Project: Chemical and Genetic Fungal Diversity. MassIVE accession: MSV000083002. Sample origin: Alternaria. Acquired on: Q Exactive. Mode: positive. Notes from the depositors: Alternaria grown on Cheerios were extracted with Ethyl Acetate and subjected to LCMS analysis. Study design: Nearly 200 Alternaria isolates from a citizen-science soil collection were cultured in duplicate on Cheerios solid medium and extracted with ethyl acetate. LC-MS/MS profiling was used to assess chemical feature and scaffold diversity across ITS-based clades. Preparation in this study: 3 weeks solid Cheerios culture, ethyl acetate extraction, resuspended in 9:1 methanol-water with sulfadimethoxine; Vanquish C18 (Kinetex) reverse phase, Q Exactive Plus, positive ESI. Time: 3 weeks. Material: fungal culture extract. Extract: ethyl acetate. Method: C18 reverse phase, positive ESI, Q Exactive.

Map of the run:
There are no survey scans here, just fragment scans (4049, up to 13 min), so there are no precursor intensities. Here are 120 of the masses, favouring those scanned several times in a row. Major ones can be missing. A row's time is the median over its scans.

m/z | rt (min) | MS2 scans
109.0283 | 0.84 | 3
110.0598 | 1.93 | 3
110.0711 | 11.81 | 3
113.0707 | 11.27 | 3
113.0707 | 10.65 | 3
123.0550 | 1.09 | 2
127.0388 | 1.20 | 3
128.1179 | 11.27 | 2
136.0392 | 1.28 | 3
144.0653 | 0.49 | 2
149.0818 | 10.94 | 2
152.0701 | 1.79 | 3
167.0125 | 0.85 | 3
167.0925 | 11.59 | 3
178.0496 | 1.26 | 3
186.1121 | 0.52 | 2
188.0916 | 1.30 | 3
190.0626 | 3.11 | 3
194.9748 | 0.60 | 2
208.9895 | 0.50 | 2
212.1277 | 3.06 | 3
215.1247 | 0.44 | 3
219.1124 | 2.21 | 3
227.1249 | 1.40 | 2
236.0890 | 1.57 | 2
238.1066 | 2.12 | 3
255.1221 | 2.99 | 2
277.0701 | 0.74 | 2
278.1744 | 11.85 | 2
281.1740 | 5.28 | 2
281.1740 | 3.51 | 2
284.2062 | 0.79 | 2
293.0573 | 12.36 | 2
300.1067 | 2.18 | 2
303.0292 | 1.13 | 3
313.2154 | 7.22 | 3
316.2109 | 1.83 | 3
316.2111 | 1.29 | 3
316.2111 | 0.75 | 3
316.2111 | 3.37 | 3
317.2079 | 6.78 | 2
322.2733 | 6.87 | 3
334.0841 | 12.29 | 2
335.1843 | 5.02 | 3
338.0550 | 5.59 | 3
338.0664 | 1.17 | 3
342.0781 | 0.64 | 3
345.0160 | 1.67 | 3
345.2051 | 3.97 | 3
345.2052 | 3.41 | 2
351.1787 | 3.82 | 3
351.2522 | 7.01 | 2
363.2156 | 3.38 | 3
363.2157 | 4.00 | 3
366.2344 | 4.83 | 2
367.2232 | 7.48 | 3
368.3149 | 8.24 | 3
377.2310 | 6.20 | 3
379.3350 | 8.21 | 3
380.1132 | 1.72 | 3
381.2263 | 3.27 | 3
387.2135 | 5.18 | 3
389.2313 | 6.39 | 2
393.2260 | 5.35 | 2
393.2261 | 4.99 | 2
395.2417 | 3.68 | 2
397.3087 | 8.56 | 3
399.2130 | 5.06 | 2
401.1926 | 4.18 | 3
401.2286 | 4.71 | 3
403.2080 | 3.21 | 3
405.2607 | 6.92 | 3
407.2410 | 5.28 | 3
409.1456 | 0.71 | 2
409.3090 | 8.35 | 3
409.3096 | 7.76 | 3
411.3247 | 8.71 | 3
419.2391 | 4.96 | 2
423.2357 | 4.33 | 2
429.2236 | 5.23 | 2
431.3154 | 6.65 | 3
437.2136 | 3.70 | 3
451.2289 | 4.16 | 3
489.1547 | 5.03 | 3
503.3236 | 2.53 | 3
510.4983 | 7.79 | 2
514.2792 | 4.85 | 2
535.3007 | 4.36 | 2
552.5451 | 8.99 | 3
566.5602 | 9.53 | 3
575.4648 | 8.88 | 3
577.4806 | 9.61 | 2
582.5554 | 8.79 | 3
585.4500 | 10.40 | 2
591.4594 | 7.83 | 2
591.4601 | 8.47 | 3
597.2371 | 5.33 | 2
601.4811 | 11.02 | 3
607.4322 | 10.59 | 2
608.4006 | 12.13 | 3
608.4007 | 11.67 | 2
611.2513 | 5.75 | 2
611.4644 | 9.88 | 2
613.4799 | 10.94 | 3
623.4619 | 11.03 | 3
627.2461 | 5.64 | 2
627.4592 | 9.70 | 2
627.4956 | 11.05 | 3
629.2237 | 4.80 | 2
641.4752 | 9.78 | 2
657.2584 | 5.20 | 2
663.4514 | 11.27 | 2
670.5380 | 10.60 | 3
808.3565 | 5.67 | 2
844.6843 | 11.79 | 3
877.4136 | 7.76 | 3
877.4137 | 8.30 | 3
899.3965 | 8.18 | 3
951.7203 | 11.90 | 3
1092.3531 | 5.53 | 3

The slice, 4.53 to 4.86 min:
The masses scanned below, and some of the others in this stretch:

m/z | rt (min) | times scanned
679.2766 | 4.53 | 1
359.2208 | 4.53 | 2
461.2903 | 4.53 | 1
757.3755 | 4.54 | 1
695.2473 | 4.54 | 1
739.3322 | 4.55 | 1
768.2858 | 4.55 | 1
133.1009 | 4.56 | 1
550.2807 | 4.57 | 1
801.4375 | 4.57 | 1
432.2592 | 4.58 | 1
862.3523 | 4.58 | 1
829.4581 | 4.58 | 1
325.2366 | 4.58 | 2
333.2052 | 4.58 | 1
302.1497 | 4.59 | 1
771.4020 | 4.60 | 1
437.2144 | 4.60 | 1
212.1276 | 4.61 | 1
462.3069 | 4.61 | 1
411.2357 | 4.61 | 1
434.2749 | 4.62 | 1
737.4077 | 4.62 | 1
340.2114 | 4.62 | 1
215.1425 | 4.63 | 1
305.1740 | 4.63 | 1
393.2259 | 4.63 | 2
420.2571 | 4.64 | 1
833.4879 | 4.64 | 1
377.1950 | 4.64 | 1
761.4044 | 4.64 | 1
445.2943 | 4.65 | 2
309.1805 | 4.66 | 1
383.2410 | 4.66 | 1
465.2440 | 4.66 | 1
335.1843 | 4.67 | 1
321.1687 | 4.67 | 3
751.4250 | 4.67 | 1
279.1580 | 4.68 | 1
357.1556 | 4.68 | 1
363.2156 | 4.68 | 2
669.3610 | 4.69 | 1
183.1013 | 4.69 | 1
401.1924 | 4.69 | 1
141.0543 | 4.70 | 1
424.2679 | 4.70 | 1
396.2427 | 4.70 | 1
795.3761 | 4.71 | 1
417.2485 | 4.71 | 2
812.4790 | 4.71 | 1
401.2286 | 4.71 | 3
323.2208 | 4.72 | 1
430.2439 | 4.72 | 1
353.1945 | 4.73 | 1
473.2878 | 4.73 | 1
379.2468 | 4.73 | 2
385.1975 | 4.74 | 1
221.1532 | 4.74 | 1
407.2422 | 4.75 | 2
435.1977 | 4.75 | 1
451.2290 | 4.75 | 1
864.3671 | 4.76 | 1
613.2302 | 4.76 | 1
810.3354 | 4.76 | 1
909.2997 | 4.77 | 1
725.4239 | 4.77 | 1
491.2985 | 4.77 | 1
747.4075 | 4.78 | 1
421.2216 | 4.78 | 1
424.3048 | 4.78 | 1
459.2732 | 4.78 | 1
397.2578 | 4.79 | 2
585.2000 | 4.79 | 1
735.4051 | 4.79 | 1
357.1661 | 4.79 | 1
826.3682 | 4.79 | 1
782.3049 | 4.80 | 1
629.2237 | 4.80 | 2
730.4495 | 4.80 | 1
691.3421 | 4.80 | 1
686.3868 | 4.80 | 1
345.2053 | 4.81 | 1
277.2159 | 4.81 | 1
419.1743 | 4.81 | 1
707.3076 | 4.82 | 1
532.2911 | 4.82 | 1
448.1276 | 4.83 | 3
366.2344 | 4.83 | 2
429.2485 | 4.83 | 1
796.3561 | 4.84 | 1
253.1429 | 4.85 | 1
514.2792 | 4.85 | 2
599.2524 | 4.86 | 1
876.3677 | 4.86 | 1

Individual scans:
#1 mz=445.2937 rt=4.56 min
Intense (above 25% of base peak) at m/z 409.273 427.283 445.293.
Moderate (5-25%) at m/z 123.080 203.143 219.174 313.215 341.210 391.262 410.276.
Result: Ion formula C27H41O5+; adduct and structure open. Confidence 1.00.
Assigned peaks: m/z 445.293 precursor; m/z 427.283 C27H39O4+ (H2O lost); m/z 409.273 C27H37O3+ (2 H2O lost); m/z 391.262 C27H35O2+ (3 H2O lost); m/z 341.210 C22H29O3+; m/z 313.215 C21H29O2+; m/z 219.174 C15H23O+; m/z 203.143 C14H19O+; m/z 123.080 C8H11O+

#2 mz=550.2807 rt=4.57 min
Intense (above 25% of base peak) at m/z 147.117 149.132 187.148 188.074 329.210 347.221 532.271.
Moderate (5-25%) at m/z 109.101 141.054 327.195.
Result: Losses from the precursor: H2O to 532.271. By mass alone: 149.132 C11H17+, 147.117 C11H15+, 141.054 C7H9O3+, 109.101 C8H13+. Formula candidates: C29H44NO7S+ 0.48.

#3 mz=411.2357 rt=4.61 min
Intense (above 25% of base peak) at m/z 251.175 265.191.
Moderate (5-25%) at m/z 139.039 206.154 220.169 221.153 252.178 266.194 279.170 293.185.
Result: Ion formula C22H35O7+; adduct and structure open. A better scan would help confirm this. Much of the strong signal is not assigned to this ion.

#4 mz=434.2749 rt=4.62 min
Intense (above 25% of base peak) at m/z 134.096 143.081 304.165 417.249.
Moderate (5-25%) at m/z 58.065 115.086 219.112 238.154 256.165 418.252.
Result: Ion C22H36N5O4+, likely [M+NH4]+ of C22H32N4O4; structure open. Confidence 0.99.
Assigned peaks: m/z 417.249 C22H33N4O4+ (NH3 lost); m/z 304.165 C16H22N3O3+; m/z 256.165 C12H22N3O3+; m/z 238.154 C12H20N3O2+; m/z 219.112 C12H15N2O2+; m/z 143.081 C6H11N2O2+; m/z 134.096 C9H12N+; m/z 115.086 C5H11N2O+; m/z 58.065 C3H8N+

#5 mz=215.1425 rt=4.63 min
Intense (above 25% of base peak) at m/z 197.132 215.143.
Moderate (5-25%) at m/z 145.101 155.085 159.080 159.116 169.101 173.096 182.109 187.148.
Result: Ion formula C15H19O+; adduct and structure open. Confidence 1.00.
Assigned peaks: m/z 215.143 precursor; m/z 197.132 C15H17+ (H2O lost); m/z 187.148 C14H19+ (CO lost); m/z 182.109 C14H14+•; m/z 173.096 C12H13O+ (C3H6 lost); m/z 169.101 C13H13+ (C2H6O lost); m/z 159.116 C12H15+ (C3H4O lost); m/z 159.080 C11H11O+ (C4H8 lost); m/z 155.085 C12H11+ (C3H8O lost); m/z 145.101 C11H13+ (C4H6O lost)

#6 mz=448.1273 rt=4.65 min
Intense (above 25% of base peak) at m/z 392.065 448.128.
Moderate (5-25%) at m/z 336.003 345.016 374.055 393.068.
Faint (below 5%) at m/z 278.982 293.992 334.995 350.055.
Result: Likely metal adduct ion. Confidence 0.50.

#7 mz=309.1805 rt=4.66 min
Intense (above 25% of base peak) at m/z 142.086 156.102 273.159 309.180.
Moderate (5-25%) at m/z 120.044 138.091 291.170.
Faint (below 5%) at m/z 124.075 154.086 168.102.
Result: Ion formula probably C16H25N2O4+. Confidence 0.59.
Assigned peaks: m/z 309.180 precursor; m/z 291.170 C16H23N2O3+ (H2O lost); m/z 273.159 C16H21N2O2+ (2 H2O lost); m/z 168.102 C9H14NO2+; m/z 156.102 C8H14NO2+; m/z 154.086 C8H12NO2+; m/z 142.086 C7H12NO2+; m/z 138.091 C8H12NO+; m/z 124.075 C7H10NO+; m/z 120.044 C7H6NO+

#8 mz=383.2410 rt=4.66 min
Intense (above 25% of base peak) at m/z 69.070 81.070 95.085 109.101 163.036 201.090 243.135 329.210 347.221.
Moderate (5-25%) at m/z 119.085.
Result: Ion C21H35O6+, likely [M+H]+ of C21H34O6; structure open. A better scan would help confirm this. Confidence 0.77.
Assigned peaks: m/z 347.221 C21H31O4+ (2 H2O lost); m/z 329.210 C21H29O3+ (3 H2O lost); m/z 201.090 C13H13O2+; m/z 119.085 C9H11+; m/z 109.101 C8H13+; m/z 95.085 C7H11+; m/z 81.070 C6H9+; m/z 69.070 C5H9+

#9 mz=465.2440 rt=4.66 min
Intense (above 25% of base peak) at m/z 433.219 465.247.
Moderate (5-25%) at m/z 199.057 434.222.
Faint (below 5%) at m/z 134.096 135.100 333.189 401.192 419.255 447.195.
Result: Ion formula probably C23H38NaO8+. This ion alone may not settle the call. Confidence 0.51.
Assigned peaks: m/z 465.247 precursor; m/z 433.219 C22H34NaO7+ (CH4O lost); m/z 199.057 C7H12NaO5+

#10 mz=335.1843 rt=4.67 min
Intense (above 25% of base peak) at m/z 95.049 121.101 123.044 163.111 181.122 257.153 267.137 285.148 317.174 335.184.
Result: Ion formula C19H27O5+; adduct and structure open. Confidence 1.00.
Assigned peaks: m/z 335.184 precursor; m/z 317.174 C19H25O4+ (H2O lost); m/z 285.148 C18H21O3+; m/z 267.137 C18H19O2+; m/z 257.153 C17H21O2+ (C2H6O3 lost); m/z 181.122 C11H17O2+; m/z 163.111 C11H15O+; m/z 123.044 C7H7O2+; m/z 95.049 C6H7O+

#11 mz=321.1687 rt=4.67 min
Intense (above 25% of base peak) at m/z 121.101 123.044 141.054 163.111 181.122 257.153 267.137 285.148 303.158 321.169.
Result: Ion formula C18H25O5+; adduct and structure open. Confidence 1.00.
Assigned peaks: m/z 321.169 precursor; m/z 303.158 C18H23O4+ (H2O lost); m/z 285.148 C18H21O3+ (2 H2O lost); m/z 267.137 C18H19O2+ (3 H2O lost); m/z 257.153 C17H21O2+ (CH2O2 + H2O lost); m/z 181.122 C11H17O2+; m/z 163.111 C11H15O+; m/z 141.054 C7H9O3+; m/z 123.044 C7H7O2+

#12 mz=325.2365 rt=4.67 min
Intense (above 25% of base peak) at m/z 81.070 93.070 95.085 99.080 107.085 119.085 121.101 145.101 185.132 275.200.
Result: Ion C19H33O4+, likely [M+H]+ of C19H32O4; structure open. Confidence 0.86.
Assigned peaks: m/z 275.200 C18H27O2+; m/z 145.101 C11H13+; m/z 119.085 C9H11+; m/z 107.085 C8H11+; m/z 99.080 C6H11O+; m/z 95.085 C7H11+; m/z 93.070 C7H9+; m/z 81.070 C6H9+

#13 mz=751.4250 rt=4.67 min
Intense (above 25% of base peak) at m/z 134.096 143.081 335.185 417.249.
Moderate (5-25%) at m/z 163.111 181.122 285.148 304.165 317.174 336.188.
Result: By mass alone: 163.111 C11H15O+, 143.081 C6H11N2O2+, 134.096 C9H12N+.

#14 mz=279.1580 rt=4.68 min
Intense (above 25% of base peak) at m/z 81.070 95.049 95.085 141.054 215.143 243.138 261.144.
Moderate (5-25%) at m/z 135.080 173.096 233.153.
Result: Ion C16H23O4+, likely [M+H]+ of C16H22O4; structure open. Confidence 0.92.
Assigned peaks: m/z 243.138 C16H19O2+ (2 H2O lost); m/z 233.153 C15H21O2+ (CH2O2 lost); m/z 215.143 C15H19O+ (CH2O2 + H2O lost); m/z 173.096 C12H13O+; m/z 141.054 C7H9O3+; m/z 135.080 C9H11O+; m/z 95.085 C7H11+; m/z 95.049 C6H7O+; m/z 81.070 C6H9+

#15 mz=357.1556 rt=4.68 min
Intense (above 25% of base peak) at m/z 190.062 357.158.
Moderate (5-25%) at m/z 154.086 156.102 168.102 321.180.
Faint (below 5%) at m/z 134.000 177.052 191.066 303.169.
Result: By mass alone: 156.102 C8H14NO2+, 154.086 C8H12NO2+.

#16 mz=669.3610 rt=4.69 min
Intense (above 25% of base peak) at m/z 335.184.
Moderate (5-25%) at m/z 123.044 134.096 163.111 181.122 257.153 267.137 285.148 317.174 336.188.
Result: Ion formula C38H53O10+; adduct and structure open. Confidence 0.95.
Assigned peaks: m/z 335.184 C19H27O5+; m/z 317.174 C19H25O4+; m/z 285.148 C18H21O3+; m/z 267.137 C18H19O2+; m/z 257.153 C17H21O2+; m/z 181.122 C11H17O2+; m/z 163.111 C11H15O+; m/z 123.044 C7H7O2+

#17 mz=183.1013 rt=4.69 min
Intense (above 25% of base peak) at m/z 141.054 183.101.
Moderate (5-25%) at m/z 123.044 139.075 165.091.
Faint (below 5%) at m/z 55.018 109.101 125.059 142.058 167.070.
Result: Ion C10H15O3+, likely [M+H]+ of C10H14O3; structure open. Confidence 0.97.
Chance of each structure for C10H14O3 [M+H]+: CC1CCC2=C(CC(O)CC2=O)O1 (in silico), p=0.06; CC1CCC2=C(O1)C(O)CCC2=O (in silico), p=0.06; CC(C)C1CC2=C(OCCO2)C1=O, p=0.03; Phomopone A, CC1CCC2=C(CCC(O)C2=O)O1, p=0.03; CC1CC(O)C2=C(CCCC2=O)O1 (in silico), p=0.03; not listed, p=0.79
Assigned peaks: m/z 183.101 precursor; m/z 165.091 C10H13O2+ (H2O lost); m/z 141.054 C7H9O3+ (C3H6 lost); m/z 139.075 C8H11O2+ (C2H4O lost); m/z 123.044 C7H7O2+ (C3H8O lost)

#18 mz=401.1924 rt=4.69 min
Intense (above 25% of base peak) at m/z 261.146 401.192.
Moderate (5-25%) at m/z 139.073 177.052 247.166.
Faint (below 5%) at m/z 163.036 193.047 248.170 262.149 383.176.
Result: Ion C21H30NaO6+, likely [M+Na]+ of C21H30O6; structure open. Confidence 0.95.
Assigned peaks: m/z 401.192 precursor; m/z 261.146 C14H22NaO3+; m/z 247.166 C14H24NaO2+; m/z 193.047 C8H10NaO4+; m/z 177.052 C8H10NaO3+; m/z 139.073 C6H12NaO2+

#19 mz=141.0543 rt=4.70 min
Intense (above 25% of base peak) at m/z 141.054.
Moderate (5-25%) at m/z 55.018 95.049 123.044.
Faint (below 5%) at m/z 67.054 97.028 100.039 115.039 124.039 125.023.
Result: Ion formula C7H9O3+; adduct and structure open. Confidence 1.00.
Assigned peaks: m/z 141.054 precursor; m/z 125.023 C6H5O3+ (CH4 lost); m/z 123.044 C7H7O2+ (H2O lost); m/z 115.039 C5H7O3+ (C2H2 lost); m/z 97.028 C5H5O2+ (C2H4O lost); m/z 95.049 C6H7O+ (CH2O2 lost); m/z 67.054 C5H7+ (C2H2O3 lost); m/z 55.018 C3H3O+ (C4H6O2 lost)

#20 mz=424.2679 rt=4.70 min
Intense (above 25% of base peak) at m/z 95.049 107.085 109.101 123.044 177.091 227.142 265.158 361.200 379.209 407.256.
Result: Ion formula probably C23H38NO6+. Confidence 0.59.
Assigned peaks: m/z 361.200 C21H29O5+; m/z 227.142 C16H19O+; m/z 177.091 C11H13O2+; m/z 123.044 C7H7O2+; m/z 109.101 C8H13+; m/z 107.085 C8H11+; m/z 95.049 C6H7O+

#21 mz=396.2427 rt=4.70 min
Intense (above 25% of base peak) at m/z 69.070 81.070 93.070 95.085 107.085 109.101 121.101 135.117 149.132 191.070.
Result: By mass alone: 149.132 C11H17+, 135.117 C10H15+, 109.101 C8H13+, 107.085 C8H11+, 95.085 C7H11+, 93.070 C7H9+, 81.070 C6H9+, 69.070 C5H9+.

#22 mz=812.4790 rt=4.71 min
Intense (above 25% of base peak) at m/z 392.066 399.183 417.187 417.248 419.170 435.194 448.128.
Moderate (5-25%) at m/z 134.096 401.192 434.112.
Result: Ion formula probably C43H66N5O10+. Confidence 0.68.
Assigned peaks: m/z 435.194 C30H27O3+; m/z 434.112 C26H16N3O4+; m/z 417.187 C18H29N2O9+; m/z 401.192 C18H29N2O8+; m/z 134.096 C9H12N+

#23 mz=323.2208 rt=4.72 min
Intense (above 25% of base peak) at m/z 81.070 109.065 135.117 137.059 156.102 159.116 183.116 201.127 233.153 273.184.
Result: Ion C19H31O4+, likely [M+H]+ of C19H30O4; structure open. Confidence 0.84.
Assigned peaks: m/z 273.184 C18H25O2+; m/z 233.153 C15H21O2+ (C4H10O2 lost); m/z 159.116 C12H15+; m/z 137.059 C8H9O2+; m/z 135.117 C10H15+; m/z 109.065 C7H9O+; m/z 81.070 C6H9+

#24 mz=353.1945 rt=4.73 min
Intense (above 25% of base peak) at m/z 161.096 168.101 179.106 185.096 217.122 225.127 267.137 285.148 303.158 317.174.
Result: Ion C19H29O6+, likely [M+H]+ of C19H28O6; structure open. Confidence 0.85.
Assigned peaks: m/z 317.174 C19H25O4+ (2 H2O lost); m/z 303.158 C18H23O4+; m/z 285.148 C18H21O3+; m/z 267.137 C18H19O2+; m/z 225.127 C16H17O+; m/z 217.122 C14H17O2+; m/z 185.096 C13H13O+; m/z 179.106 C11H15O2+; m/z 161.096 C11H13O+

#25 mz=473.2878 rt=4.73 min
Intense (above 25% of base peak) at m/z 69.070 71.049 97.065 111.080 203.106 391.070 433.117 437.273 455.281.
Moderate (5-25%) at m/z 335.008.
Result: Ion formula C28H41O6+; adduct and structure open. Confidence 0.99.
Assigned peaks: m/z 203.106 C13H15O2+; m/z 111.080 C7H11O+; m/z 97.065 C6H9O+; m/z 71.049 C4H7O+; m/z 69.070 C5H9+

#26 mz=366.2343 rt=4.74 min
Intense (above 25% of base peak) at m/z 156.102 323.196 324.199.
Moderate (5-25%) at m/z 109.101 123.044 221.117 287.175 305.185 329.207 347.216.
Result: Ion formula probably C21H33O5+. The selected precursor is its M+1 isotope peak.

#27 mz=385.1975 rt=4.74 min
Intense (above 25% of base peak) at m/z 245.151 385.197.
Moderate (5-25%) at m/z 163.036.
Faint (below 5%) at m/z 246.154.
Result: Ion C21H30NaO5+, likely [M+Na]+ of C21H30O5; structure open. Confidence 0.72.
Chance of each structure for C21H30O5 [M+Na]+: Talarolutin A, CC1CC(=O)C2=C(O1)OC1(C)CCC3C(C)(C)C(O)CC(=O)C3(C)C1C2, p=0.06; CC1CC(=O)C2=C(O1)OC1(C)CCC3(O)C(C)(C)CCC(=O)C3(C)C1C2, p=0.04; not listed, p=0.90
Assigned peaks: m/z 385.197 precursor; m/z 245.151 C14H22NaO2+; m/z 163.036 C7H8NaO3+

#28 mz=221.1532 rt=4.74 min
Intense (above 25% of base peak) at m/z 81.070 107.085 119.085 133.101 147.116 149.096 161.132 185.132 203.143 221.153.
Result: Ion formula C14H21O2+; adduct and structure open. Confidence 1.00.
Assigned peaks: m/z 221.153 precursor; m/z 203.143 C14H19O+ (H2O lost); m/z 185.132 C14H17+ (2 H2O lost); m/z 161.132 C12H17+ (C2H4O2 lost); m/z 149.096 C10H13O+ (C4H8O lost); m/z 147.116 C11H15+ (C3H6O2 lost); m/z 133.101 C10H13+ (C4H8O2 lost); m/z 119.085 C9H11+; m/z 107.085 C8H11+; m/z 81.070 C6H9+

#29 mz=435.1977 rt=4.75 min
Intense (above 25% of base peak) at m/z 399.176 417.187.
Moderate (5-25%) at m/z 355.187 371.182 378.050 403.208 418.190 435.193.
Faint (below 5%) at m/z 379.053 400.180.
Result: Ion C21H32NaO8+, likely [M+Na]+ of C21H32O8; structure open. Confidence 0.96.
Assigned peaks: m/z 417.187 C21H30NaO7+ (H2O lost); m/z 371.182 C20H28NaO5+ (CH2O2 + H2O lost); m/z 355.187 C20H28NaO4+ (CH4O4 lost)

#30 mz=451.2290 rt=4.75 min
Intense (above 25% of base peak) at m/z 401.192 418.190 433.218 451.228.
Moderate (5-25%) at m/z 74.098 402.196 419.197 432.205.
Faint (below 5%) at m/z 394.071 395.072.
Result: Ion formula probably C22H36NaO8+. Confidence 0.51.
Assigned peaks: m/z 451.228 precursor; m/z 433.218 C22H34NaO7+ (H2O lost)

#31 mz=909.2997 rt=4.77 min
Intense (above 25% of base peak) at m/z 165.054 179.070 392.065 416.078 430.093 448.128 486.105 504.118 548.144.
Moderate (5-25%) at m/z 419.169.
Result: Ion formula probably C42H53O22+. Confidence 0.59.
Assigned peaks: m/z 448.128 C29H20O5+•; m/z 430.093 C14H22O15+•; m/z 419.169 C22H27O8+; m/z 416.078 C13H20O15+•; m/z 179.070 C10H11O3+; m/z 165.054 C9H9O3+

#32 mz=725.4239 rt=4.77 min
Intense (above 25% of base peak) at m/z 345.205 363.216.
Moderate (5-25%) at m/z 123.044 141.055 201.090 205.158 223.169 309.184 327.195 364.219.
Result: Comes out with scan 27, and together they fit one molecule, C21H30O5, as [M+Na]+ there and [2M+H]+ here. That would make the ion C42H61O10+.
Assigned peaks: m/z 363.216 C21H31O5+; m/z 345.205 C21H29O4+; m/z 327.195 C21H27O3+; m/z 309.184 C21H25O2+; m/z 223.169 C14H23O2+; m/z 205.158 C14H21O+; m/z 201.090 C13H13O2+; m/z 141.055 C7H9O3+; m/z 123.044 C7H7O2+

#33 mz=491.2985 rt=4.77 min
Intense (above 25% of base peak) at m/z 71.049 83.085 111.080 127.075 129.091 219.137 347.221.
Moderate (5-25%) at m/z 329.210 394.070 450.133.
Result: Ion formula probably C28H43O7+. Confidence 0.81.
Assigned peaks: m/z 347.221 C21H31O4+; m/z 329.210 C21H29O3+; m/z 219.137 C14H19O2+; m/z 129.091 C7H13O2+; m/z 127.075 C7H11O2+; m/z 111.080 C7H11O+; m/z 83.085 C6H11+; m/z 71.049 C4H7O+

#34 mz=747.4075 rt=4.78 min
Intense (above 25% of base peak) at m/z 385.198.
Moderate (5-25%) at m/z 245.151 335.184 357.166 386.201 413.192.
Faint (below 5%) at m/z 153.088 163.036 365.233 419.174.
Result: Appears at about the same time as scan 27, and the two masses fit one molecule, C21H30O5, as [M+Na]+ there and [2M+Na]+ here. The ion is then C42H60NaO10+.
Assigned peaks: m/z 413.192 C22H30NaO6+; m/z 385.198 C21H30NaO5+; m/z 357.166 C19H26NaO5+; m/z 335.184 C19H27O5+; m/z 245.151 C14H22NaO2+; m/z 163.036 C7H8NaO3+; m/z 153.088 C7H14NaO2+

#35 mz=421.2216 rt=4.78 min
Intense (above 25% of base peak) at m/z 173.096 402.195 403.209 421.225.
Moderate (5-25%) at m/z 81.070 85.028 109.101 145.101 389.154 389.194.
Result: By mass alone: 145.101 C11H13+, 109.101 C8H13+, 85.028 C4H5O2+, 81.070 C6H9+.

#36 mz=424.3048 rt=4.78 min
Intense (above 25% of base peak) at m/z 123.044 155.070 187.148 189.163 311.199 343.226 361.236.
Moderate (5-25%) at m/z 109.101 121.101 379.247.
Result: Ion C24H42NO5+, likely [M+NH4]+ of C24H38O5; structure open. Confidence 0.98.
Assigned peaks: m/z 379.247 C22H35O5+ (C2H7N lost); m/z 361.236 C22H33O4+; m/z 343.226 C22H31O3+; m/z 311.199 C21H27O2+; m/z 189.163 C14H21+; m/z 187.148 C14H19+; m/z 155.070 C8H11O3+; m/z 123.044 C7H7O2+; m/z 109.101 C8H13+

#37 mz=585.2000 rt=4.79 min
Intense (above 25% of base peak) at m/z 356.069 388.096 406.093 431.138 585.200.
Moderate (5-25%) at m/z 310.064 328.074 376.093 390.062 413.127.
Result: Formula candidates: C28H33N4O8S+ 0.19.

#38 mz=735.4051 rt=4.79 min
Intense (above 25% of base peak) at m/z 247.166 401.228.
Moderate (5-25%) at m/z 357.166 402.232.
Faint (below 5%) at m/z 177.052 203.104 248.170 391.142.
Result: Ion C41H60NaO10+, likely [M+Na]+ of C41H60O10; structure open. This ion alone may not settle the call. Confidence 0.72.
Assigned peaks: m/z 401.228 C22H34NaO5+; m/z 357.166 C19H26NaO5+; m/z 247.166 C14H24NaO2+

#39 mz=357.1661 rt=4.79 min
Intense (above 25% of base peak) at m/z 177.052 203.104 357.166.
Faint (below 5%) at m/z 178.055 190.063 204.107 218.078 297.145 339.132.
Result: Ion C19H26NaO5+, likely [M+Na]+ of C19H26O5; structure open. Confidence 0.92.
Assigned peaks: m/z 357.166 precursor; m/z 203.104 C11H16NaO2+; m/z 177.052 C8H10NaO3+

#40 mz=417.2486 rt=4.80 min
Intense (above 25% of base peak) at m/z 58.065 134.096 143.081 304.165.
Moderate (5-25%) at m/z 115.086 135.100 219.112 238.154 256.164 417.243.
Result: Ion C22H33N4O4+, likely [M+H]+ of C22H32N4O4; structure open. Confidence 1.00.
Chance of each structure for C22H32N4O4 [M+H]+: CC(C)CC1N=C(O)C(C)N(C)C(=O)CN=C(O)C(Cc2ccccc2)N(C)C1=O, p=0.14; CC(C)CC1NC(=O)C(Cc2ccccc2)N(C)C(=O)CNC(=O)C(C)N(C)C1=O (in silico), p=0.03; not listed, p=0.83
Assigned peaks: m/z 304.165 C16H22N3O3+; m/z 238.154 C12H20N3O2+; m/z 219.112 C12H15N2O2+; m/z 143.081 C6H11N2O2+; m/z 134.096 C9H12N+; m/z 115.086 C5H11N2O+; m/z 58.065 C3H8N+

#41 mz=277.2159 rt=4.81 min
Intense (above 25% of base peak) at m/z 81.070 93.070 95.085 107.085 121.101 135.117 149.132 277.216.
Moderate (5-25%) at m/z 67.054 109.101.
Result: Ion formula C18H29O2+; adduct and structure open. Confidence 1.00.
Assigned peaks: m/z 277.216 precursor; m/z 149.132 C11H17+; m/z 135.117 C10H15+; m/z 109.101 C8H13+; m/z 107.085 C8H11+; m/z 95.085 C7H11+; m/z 93.070 C7H9+; m/z 81.070 C6H9+; m/z 67.054 C5H7+

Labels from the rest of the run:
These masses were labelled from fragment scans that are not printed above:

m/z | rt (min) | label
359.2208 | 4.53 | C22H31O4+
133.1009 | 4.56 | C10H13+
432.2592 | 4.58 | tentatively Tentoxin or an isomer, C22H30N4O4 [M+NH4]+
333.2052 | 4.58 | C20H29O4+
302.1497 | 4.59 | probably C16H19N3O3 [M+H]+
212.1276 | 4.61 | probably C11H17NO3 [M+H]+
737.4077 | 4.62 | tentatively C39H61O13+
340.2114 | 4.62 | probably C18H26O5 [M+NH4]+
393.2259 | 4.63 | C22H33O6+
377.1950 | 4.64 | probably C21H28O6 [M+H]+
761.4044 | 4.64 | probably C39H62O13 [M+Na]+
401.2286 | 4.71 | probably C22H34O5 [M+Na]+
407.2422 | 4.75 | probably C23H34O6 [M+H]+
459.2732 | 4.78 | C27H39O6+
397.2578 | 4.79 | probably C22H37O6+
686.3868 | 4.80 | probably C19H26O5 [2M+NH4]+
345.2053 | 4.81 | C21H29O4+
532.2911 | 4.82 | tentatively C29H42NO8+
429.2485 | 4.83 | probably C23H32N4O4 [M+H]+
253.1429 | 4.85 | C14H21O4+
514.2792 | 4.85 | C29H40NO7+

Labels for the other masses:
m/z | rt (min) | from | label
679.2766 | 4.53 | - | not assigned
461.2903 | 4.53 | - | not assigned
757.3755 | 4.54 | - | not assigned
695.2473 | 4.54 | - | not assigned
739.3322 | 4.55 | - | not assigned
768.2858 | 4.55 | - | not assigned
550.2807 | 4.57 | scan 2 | not assigned
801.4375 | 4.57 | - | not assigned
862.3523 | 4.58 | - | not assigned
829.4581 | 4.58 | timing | probably [2M+H]+ of the molecule that gives 432.2592 (tentatively Tentoxin or an isomer)
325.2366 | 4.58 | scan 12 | probably C19H32O4 [M+H]+
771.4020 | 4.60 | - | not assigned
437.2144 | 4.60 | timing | probably [M+Na]+ of the molecule that gives 432.2592 (tentatively Tentoxin or an isomer)
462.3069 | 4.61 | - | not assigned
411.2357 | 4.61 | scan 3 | probably C22H35O7+ (the spectrum may be mixed)
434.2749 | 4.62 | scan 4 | probably C22H32N4O4 [M+NH4]+
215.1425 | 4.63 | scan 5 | C15H19O+
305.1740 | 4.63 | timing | probably [M+H-H2O]+ of the molecule that gives 340.2114 (C18H26O5)
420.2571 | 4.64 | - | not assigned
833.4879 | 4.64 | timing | probably [2M+H]+ of the molecule that gives 417.2485 (C22H32N4O4)
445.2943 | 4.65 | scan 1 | C27H41O5+
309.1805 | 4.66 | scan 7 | tentatively C16H25N2O4+
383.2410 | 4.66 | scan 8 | probably C21H34O6 [M+H]+
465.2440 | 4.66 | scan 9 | tentatively C23H38NaO8+
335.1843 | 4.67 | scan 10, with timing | probably [M+H-H2O]+ of the molecule that gives 353.1945 (C19H28O6)
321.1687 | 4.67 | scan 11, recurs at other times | C18H25O5+ (perhaps background, or a peak's tail)
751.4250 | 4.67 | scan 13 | not assigned
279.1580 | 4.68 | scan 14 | probably C16H22O4 [M+H]+
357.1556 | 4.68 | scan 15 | not assigned
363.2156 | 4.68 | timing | probably [M+H]+ of the molecule that gives 385.1975 (C21H30O5)
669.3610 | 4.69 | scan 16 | C38H53O10+
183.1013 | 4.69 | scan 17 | probably C10H14O3 [M+H]+
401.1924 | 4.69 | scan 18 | probably C21H30O6 [M+Na]+
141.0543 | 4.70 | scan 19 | C7H9O3+
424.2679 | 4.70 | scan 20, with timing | probably [M+NH4]+ of the molecule that gives 407.2422 (C23H34O6)
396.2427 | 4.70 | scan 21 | not assigned
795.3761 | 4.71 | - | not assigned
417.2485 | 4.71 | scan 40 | probably C22H32N4O4 [M+H]+
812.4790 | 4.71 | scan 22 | tentatively C43H66N5O10+
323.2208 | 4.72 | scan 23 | probably C19H30O4 [M+H]+
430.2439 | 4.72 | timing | probably [M+NH4]+ of the molecule that gives 435.1977 (C21H32O8)
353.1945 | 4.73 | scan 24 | probably C19H28O6 [M+H]+
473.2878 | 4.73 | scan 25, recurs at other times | C28H41O6+ (perhaps background, or a peak's tail)
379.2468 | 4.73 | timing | probably [M+H]+ of the molecule that gives 401.2286 (C22H34O5)
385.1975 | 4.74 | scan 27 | probably C21H30O5 [M+Na]+
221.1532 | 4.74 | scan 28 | C14H21O2+
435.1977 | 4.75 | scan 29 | probably C21H32O8 [M+Na]+
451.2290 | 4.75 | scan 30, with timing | tentatively C22H36NaO8+, though it may just be [M+Na]+ of the molecule that gives 429.2485 (C23H32N4O4)
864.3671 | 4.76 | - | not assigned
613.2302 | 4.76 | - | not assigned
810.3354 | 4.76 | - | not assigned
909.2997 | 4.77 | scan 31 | tentatively C42H53O22+
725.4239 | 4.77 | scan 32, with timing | probably [2M+H]+ of the molecule that gives 385.1975 (C21H30O5)
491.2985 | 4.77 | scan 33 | tentatively C28H43O7+
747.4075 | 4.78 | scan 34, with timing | probably [2M+Na]+ of the molecule that gives 385.1975 (C21H30O5)
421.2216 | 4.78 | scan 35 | not assigned
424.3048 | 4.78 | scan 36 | probably C24H38O5 [M+NH4]+
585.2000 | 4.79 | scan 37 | not assigned
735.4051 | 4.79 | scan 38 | probably C41H60O10 [M+Na]+
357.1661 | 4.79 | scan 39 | probably C19H26O5 [M+Na]+
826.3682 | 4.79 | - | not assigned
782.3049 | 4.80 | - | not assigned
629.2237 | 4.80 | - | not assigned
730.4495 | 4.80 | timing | probably [M+NH4]+ of the molecule that gives 735.4051 (C41H60O10)
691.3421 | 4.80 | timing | probably [2M+Na]+ of the molecule that gives 357.1661 (C19H26O5)
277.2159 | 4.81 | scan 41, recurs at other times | C18H29O2+ (perhaps background, or a peak's tail)
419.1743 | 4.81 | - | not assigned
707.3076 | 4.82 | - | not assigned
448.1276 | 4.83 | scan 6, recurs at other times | probably a metal adduct ion (perhaps background, or a peak's tail)
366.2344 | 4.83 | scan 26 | perhaps an isotope peak of C21H33O5+
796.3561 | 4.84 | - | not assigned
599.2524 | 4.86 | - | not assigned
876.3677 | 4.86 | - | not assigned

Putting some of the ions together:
- At 4.58 min, 3 masses probably come from one molecule, tentatively Tentoxin or an isomer (C22H30N4O4): 432.2592 [M+NH4]+, 437.2144 [M+Na]+ and 829.4581 [2M+H]+.
- At 4.62 min, 2 masses probably come from one molecule, C18H26O5: 340.2114 [M+NH4]+ and 305.1740 [M+H-H2O]+.
- At 4.71 min, 2 masses probably come from one molecule, C22H32N4O4: 417.2485 [M+H]+ and 833.4879 [2M+H]+.
- At 4.71 min, 2 masses probably come from one molecule, C22H34O5: 401.2286 [M+Na]+ and 379.2468 [M+H]+.
- At 4.73 min, 2 masses probably come from one molecule, C19H28O6: 353.1945 [M+H]+ and 335.1843 [M+H-H2O]+.
- At 4.74 min, 4 masses probably come from one molecule, C21H30O5: 385.1975 [M+Na]+, 363.2156 [M+H]+, 725.4239 [2M+H]+ and 747.4075 [2M+Na]+.
- At 4.75 min, 2 masses probably come from one molecule, C23H34O6: 407.2422 [M+H]+ and 424.2679 [M+NH4]+.
- At 4.75 min, 2 masses probably come from one molecule, C21H32O8: 435.1977 [M+Na]+ and 430.2439 [M+NH4]+.
- At 4.79 min, 2 masses probably come from one molecule, C41H60O10: 735.4051 [M+Na]+ and 730.4495 [M+NH4]+.
- At 4.79 min, 2 masses probably come from one molecule, C19H26O5: 357.1661 [M+Na]+ and 691.3421 [2M+Na]+.